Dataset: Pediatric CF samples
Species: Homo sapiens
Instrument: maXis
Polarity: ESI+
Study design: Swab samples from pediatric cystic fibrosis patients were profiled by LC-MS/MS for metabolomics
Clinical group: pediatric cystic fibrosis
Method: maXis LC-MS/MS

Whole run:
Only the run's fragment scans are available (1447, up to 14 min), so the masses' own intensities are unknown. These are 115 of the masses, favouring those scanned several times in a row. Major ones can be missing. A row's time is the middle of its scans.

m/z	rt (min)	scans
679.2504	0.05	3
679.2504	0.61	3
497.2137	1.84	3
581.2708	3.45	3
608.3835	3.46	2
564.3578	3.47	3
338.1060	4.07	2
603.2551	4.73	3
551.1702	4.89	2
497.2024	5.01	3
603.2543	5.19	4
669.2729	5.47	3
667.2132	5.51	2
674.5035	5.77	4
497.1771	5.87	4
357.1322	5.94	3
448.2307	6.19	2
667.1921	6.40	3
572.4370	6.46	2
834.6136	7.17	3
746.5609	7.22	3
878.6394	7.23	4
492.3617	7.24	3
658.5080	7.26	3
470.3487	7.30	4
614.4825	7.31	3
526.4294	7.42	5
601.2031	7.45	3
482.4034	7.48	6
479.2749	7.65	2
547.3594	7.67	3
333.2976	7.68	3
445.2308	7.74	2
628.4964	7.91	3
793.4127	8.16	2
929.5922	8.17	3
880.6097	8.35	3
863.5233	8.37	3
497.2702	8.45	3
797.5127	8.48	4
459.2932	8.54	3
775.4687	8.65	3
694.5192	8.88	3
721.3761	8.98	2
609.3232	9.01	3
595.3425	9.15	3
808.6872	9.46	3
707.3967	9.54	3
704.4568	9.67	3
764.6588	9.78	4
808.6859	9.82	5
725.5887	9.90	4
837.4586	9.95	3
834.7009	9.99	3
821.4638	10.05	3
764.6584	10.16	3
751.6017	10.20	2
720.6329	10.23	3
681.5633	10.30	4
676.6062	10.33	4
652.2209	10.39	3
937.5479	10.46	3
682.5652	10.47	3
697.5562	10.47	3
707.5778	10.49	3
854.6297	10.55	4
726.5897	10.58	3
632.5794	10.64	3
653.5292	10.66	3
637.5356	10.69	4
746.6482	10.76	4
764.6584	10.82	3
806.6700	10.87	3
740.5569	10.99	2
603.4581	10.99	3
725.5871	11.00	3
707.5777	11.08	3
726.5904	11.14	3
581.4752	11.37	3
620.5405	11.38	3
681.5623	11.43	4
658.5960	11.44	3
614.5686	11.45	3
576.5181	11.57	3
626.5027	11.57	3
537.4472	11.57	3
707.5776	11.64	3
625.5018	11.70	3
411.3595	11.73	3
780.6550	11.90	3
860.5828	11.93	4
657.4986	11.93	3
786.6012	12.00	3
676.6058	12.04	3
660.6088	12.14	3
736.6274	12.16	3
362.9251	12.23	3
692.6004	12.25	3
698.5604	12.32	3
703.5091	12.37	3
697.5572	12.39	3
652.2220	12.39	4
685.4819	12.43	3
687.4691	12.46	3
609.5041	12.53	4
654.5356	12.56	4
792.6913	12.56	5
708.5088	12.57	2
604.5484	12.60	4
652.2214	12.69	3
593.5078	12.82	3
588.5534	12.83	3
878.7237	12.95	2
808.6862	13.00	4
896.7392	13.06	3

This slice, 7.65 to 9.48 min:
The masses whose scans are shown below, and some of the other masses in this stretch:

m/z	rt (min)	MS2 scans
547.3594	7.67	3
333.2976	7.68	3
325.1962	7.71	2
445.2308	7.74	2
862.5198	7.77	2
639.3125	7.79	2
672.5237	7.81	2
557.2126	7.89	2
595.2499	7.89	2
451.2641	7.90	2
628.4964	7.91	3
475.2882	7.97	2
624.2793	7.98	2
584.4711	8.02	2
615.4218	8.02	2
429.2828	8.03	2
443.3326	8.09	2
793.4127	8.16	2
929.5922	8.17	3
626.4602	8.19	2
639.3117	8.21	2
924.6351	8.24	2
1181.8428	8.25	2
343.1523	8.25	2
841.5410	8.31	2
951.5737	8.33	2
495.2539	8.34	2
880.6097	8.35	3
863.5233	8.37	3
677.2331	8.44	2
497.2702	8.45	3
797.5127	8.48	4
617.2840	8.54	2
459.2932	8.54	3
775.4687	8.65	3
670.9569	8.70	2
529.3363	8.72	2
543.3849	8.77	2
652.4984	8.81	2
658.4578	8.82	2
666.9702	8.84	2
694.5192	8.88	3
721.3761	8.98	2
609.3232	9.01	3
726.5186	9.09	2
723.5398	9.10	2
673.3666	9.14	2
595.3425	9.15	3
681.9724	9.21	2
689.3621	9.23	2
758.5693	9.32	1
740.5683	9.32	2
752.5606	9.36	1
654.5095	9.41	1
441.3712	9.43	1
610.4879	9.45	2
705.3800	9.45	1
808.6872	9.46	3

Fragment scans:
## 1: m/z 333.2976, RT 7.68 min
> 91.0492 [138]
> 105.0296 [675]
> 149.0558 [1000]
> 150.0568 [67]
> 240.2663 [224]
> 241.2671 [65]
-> Ion formula probably C19H41O4+. This scan alone may not settle the call. Much of the strong signal is not assigned to this ion.

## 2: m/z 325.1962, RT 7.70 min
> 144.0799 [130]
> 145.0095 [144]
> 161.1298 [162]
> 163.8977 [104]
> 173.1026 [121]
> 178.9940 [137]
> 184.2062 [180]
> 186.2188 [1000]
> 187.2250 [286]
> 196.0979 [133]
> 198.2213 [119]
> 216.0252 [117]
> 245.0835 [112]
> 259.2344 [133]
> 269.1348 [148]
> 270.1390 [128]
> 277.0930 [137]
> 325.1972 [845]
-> Losses from the precursor: C4H8 to 269.1348. Small ions: 173.1026 C6H13N4O2+.

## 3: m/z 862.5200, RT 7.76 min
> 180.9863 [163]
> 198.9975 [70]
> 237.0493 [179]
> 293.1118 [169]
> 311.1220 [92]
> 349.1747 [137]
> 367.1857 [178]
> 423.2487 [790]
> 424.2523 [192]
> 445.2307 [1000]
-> Ion formula probably C40H82NO14P2+. This ion alone may not settle the call.
Assigned peaks: 445.2307 = C21H35NO9+• | 423.2487 = C20H40O7P+ | 367.1857 = C16H32O7P+ | 349.1747 = C16H30O6P+

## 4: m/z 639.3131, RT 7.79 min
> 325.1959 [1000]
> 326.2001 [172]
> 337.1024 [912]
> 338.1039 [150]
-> Tentative formulas, best first: C34H48NaO10+ 0.08.

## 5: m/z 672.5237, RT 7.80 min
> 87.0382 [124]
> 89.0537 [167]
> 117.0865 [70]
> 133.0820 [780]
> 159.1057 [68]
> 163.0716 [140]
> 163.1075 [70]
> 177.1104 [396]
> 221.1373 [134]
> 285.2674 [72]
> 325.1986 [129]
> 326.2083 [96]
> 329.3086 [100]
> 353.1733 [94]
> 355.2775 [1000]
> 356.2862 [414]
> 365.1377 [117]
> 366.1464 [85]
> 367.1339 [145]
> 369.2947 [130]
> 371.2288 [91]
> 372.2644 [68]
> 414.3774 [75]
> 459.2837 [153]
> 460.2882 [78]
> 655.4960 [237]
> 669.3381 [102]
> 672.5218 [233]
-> Ion formula probably C34H74NO11+. This scan alone may not settle the call. Much of the strong signal is not assigned to this ion.

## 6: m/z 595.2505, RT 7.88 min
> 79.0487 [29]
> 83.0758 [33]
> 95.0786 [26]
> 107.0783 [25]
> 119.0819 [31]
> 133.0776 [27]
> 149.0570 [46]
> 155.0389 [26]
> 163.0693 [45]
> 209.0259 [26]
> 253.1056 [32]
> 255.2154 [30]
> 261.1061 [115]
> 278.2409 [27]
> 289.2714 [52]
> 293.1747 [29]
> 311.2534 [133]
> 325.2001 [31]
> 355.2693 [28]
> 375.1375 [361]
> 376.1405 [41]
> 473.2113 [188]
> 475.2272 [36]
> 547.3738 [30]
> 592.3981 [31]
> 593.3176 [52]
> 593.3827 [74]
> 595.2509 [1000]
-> Ion formula probably C31H40NaO10+. This scan alone may not settle the call.

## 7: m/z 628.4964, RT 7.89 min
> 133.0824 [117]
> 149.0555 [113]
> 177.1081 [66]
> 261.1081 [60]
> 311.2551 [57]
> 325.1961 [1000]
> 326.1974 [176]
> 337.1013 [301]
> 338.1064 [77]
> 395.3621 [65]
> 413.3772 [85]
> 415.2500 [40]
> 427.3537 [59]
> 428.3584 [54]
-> Ion formula probably C32H70NO10+.

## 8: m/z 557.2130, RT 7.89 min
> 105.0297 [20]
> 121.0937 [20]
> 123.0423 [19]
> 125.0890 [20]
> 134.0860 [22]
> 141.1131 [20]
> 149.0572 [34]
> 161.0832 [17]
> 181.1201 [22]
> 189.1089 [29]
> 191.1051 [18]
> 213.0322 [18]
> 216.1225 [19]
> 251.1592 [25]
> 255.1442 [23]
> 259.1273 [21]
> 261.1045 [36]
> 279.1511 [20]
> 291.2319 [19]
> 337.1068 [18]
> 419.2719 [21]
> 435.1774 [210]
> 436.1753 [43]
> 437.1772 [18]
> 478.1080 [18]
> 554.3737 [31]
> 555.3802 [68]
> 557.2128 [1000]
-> Ion formula probably C31H34NaO8+. This scan alone may not settle the call.
Assigned peaks: 557.2128 = precursor | 337.1068 = C20H17O5+ | 255.1442 = C10H23O7+ | 191.1051 = C12H15O2+ | 181.1201 = C9H18NaO2+ | 149.0572 = C7H10NaO2+ | 123.0423 = C5H8NaO2+

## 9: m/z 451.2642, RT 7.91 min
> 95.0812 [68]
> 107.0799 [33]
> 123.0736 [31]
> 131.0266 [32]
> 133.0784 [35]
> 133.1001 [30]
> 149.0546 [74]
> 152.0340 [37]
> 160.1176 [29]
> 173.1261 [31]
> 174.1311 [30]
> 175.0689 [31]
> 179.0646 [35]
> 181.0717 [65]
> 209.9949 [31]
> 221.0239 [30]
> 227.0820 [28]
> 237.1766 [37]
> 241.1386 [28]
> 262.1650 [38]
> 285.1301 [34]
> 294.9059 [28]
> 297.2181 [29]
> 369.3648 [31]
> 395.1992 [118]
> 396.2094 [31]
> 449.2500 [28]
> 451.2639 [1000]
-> Small ions: 133.1001 C10H13+.

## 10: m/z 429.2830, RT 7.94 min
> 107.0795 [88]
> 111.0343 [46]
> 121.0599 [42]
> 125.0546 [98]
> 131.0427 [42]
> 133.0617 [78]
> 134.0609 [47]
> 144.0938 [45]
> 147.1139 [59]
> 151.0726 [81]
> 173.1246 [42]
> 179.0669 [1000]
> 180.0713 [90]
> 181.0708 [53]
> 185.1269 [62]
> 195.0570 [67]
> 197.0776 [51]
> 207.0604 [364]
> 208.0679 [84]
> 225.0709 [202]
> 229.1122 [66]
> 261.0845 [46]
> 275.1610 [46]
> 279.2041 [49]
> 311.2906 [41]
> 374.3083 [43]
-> Ion formula probably C23H41O7+. This scan alone may not settle the call. Much of the strong signal is not assigned to this ion.

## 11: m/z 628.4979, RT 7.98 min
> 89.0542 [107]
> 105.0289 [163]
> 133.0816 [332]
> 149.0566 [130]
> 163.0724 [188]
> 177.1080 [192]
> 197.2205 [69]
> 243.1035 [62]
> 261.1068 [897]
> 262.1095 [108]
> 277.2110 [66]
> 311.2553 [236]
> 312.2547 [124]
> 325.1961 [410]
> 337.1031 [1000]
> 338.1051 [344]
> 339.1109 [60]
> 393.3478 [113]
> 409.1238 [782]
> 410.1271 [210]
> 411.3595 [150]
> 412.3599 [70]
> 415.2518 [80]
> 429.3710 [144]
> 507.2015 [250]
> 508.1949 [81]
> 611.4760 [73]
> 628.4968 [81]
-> Ion formula probably C32H70NO10+. The call may need more than this one scan. Much of the strong signal is not assigned to this ion.

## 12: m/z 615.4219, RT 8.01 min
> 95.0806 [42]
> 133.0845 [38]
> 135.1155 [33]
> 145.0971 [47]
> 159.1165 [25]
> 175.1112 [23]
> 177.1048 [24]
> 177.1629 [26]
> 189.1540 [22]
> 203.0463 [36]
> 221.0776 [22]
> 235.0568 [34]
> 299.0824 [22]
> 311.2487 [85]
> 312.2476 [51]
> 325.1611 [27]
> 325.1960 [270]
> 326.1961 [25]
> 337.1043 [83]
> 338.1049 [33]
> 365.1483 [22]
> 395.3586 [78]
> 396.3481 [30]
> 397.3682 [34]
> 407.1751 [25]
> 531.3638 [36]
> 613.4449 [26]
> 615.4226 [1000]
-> Ion formula probably C35H60NaO7+. This scan alone may not settle the call.

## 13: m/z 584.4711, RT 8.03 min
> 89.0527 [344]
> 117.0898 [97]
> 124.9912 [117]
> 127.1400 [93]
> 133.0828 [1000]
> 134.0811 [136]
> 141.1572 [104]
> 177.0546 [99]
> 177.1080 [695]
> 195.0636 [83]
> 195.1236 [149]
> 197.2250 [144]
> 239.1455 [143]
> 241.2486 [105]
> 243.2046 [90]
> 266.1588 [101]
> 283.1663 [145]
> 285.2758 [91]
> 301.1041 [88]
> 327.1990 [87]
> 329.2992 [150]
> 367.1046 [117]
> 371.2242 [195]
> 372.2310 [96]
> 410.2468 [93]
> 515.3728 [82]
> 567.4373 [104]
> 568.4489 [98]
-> Likely formula C30H62O9 ([M+NH4]+, ion C30H66NO9+). Much of the strong signal is not assigned to this ion.

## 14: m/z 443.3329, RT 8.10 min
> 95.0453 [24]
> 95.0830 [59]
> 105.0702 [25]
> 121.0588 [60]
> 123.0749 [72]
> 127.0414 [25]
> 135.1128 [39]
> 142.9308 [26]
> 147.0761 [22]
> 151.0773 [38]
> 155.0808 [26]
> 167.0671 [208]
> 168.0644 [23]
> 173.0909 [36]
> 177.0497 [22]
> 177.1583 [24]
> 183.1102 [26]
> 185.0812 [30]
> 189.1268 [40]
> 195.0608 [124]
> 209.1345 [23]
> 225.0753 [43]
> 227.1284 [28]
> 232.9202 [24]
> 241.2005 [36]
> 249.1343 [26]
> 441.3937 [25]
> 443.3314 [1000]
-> Ion formula probably C23H48NaO6+. This ion alone may not settle the call.

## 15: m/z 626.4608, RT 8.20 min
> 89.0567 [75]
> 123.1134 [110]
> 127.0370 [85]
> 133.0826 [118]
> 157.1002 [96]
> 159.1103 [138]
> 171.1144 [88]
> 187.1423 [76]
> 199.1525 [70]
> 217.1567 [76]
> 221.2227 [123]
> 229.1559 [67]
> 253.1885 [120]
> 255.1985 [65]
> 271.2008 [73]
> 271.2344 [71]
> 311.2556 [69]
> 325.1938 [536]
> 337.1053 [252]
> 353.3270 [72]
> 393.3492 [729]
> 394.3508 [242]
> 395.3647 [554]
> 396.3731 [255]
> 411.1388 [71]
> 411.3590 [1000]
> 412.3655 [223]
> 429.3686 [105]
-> Ion formula probably C35H64NO8+. This scan alone may not settle the call.

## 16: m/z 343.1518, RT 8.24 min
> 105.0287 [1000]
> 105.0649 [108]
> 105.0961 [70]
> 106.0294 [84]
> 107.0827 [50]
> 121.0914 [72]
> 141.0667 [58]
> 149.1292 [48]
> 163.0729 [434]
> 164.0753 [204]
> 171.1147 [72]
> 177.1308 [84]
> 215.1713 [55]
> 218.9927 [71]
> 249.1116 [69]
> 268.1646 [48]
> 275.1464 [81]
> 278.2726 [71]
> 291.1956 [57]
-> Composition C20H23O5+; not identified further. Much of the strong signal is not assigned to this ion.

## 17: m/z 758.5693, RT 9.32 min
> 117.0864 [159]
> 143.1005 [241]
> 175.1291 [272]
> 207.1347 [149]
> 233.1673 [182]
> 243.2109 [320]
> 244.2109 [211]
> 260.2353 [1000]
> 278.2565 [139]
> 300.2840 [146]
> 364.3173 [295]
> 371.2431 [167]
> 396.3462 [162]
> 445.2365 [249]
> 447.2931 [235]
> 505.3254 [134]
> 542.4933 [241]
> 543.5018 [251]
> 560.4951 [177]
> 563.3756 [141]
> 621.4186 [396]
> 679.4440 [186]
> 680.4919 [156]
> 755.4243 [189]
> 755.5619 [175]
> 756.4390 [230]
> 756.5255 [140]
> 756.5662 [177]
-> Composition C42H81NO8P+; not identified further. This scan alone may not settle the call.

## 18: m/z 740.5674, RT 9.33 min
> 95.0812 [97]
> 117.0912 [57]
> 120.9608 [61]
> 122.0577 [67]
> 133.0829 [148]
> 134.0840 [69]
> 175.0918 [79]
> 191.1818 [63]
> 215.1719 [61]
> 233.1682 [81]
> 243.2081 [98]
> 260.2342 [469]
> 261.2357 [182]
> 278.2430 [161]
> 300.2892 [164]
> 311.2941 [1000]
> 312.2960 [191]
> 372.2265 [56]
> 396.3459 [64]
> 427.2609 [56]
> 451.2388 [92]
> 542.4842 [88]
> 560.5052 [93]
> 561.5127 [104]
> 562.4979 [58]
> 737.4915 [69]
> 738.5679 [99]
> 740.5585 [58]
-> Ion formula probably C42H78NO9+. This scan alone may not settle the call.
Assigned peaks: 740.5585 = precursor | 562.4979 = C39H64NO+ | 561.5127 = C36H67NO3+• | 396.3459 = C24H46NO3+ | 311.2941 = C20H39O2+ | 300.2892 = C18H38NO2+ | 117.0912 = C6H13O2+

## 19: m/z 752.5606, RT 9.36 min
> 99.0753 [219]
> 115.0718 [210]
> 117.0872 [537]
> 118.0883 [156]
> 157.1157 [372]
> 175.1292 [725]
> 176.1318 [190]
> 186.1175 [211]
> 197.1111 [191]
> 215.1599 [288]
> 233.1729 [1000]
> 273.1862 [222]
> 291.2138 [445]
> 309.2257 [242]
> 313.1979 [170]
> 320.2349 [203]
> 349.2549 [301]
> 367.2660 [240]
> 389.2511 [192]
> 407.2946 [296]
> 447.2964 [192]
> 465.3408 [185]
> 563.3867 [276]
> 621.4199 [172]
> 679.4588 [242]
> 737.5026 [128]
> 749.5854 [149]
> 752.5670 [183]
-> Ion formula probably C43H79NO7P+. This scan alone may not settle the call.

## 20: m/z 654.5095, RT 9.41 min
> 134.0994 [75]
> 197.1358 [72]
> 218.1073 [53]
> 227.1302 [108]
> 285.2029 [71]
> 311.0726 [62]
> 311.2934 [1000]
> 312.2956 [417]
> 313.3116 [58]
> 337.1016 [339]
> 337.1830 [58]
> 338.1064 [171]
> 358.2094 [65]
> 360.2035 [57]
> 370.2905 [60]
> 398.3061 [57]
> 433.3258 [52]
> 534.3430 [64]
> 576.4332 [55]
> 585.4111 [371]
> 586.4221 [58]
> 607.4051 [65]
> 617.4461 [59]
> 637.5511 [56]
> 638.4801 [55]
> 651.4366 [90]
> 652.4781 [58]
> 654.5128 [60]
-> Ion formula probably C34H72NO10+. This scan alone may not settle the call.

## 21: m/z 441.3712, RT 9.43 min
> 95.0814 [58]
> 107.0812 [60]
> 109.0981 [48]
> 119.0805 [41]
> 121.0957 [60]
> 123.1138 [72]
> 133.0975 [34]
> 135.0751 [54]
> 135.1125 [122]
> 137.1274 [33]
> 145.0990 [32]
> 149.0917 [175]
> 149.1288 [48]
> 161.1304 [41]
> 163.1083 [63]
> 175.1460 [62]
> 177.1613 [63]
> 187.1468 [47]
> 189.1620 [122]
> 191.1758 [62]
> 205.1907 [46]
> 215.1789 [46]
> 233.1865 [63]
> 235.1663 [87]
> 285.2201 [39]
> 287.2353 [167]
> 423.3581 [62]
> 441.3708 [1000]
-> Composition C30H49O2+; not identified further. This scan alone may not settle the call.

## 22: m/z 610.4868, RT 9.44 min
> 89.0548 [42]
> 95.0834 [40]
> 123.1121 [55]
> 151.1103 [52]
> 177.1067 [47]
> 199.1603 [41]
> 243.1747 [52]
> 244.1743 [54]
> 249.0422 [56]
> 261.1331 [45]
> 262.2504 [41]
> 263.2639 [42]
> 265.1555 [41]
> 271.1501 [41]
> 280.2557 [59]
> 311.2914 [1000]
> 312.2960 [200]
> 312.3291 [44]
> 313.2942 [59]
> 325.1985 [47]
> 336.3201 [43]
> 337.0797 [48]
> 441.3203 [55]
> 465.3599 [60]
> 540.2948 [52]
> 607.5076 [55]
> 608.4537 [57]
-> Composition C32H68NO9+; not identified further. This scan alone may not settle the call.

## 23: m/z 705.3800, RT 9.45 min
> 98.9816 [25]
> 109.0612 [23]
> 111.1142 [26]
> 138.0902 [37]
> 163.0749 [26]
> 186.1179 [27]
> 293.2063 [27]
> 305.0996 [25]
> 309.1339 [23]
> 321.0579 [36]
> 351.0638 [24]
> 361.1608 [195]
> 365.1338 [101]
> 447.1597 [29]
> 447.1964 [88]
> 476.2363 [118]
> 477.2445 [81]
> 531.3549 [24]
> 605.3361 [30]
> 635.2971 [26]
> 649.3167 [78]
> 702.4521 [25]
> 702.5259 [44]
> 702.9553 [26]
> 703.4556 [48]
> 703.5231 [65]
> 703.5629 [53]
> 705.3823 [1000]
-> Ion formula probably C36H58NaO12+.
Assigned peaks: 705.3823 = precursor | 649.3167 = C32H50NaO12+ | 476.2363 = C24H37NaO8+• | 447.1964 = C22H32NaO8+ | 447.1597 = C21H28NaO9+ | 361.1608 = C18H26NaO6+ | 309.1339 = C16H21O6+ | 293.2063 = C16H30NaO3+ | 163.0749 = C10H11O2+ | 109.0612 = C5H10NaO+

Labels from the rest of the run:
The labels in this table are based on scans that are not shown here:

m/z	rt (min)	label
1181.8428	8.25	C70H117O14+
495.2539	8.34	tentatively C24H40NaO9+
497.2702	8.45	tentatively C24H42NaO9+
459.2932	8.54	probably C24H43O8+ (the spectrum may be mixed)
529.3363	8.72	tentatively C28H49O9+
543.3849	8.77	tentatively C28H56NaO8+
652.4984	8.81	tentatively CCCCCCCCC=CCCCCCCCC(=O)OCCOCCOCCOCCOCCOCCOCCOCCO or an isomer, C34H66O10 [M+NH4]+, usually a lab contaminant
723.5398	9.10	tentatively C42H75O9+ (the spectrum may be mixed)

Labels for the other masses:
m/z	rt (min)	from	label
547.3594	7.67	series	probably a PEG-type polymer or detergent, in a series 44.026 Da apart in neutral mass
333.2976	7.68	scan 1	tentatively C19H41O4+ (the spectrum may be mixed)
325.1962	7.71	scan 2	not assigned
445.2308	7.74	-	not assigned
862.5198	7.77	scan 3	tentatively C40H82NO14P2+
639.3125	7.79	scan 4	not assigned
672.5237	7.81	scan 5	tentatively C34H74NO11+ (the spectrum may be mixed)
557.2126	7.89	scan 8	tentatively C31H34NaO8+
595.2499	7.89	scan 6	tentatively C31H40NaO10+
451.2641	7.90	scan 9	not assigned
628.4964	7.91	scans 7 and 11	tentatively C32H70NO10+
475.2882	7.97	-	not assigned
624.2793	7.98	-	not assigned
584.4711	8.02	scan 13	probably C30H62O9 [M+NH4]+ (the spectrum may be mixed)
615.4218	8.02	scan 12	tentatively C35H60NaO7+
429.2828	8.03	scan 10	tentatively C23H41O7+ (the spectrum may be mixed)
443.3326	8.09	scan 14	tentatively C23H48NaO6+
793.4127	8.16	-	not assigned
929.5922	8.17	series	probably a PEG-type polymer or detergent, in a series 44.026 Da apart in neutral mass
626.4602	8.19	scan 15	tentatively C35H64NO8+
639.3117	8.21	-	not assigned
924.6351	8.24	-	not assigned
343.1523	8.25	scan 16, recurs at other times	probably C20H23O5+ (the spectrum may be mixed) (perhaps background, or a peak's tail)
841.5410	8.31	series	probably a PEG-type polymer or detergent, in a series 44.026 Da apart in neutral mass
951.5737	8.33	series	probably a PEG-type polymer or detergent, in a series 44.026 Da apart in neutral mass
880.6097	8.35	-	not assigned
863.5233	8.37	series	probably a PEG-type polymer or detergent, in a series 44.026 Da apart in neutral mass
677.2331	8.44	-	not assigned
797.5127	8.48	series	probably a PEG-type polymer or detergent, in a series 44.026 Da apart in neutral mass
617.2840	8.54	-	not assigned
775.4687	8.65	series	probably a PEG-type polymer or detergent, in a series 44.026 Da apart in neutral mass
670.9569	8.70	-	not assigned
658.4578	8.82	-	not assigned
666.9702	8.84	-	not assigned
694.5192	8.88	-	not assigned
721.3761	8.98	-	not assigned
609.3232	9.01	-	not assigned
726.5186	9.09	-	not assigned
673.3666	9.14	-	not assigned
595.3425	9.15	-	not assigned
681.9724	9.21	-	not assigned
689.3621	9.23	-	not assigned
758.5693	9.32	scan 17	probably C42H81NO8P+
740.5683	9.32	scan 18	tentatively C42H78NO9+
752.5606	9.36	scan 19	tentatively C43H79NO7P+
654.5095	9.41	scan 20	tentatively C34H72NO10+
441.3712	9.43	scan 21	probably C30H49O2+
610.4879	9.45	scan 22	probably C32H68NO9+
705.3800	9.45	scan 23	tentatively C36H58NaO12+
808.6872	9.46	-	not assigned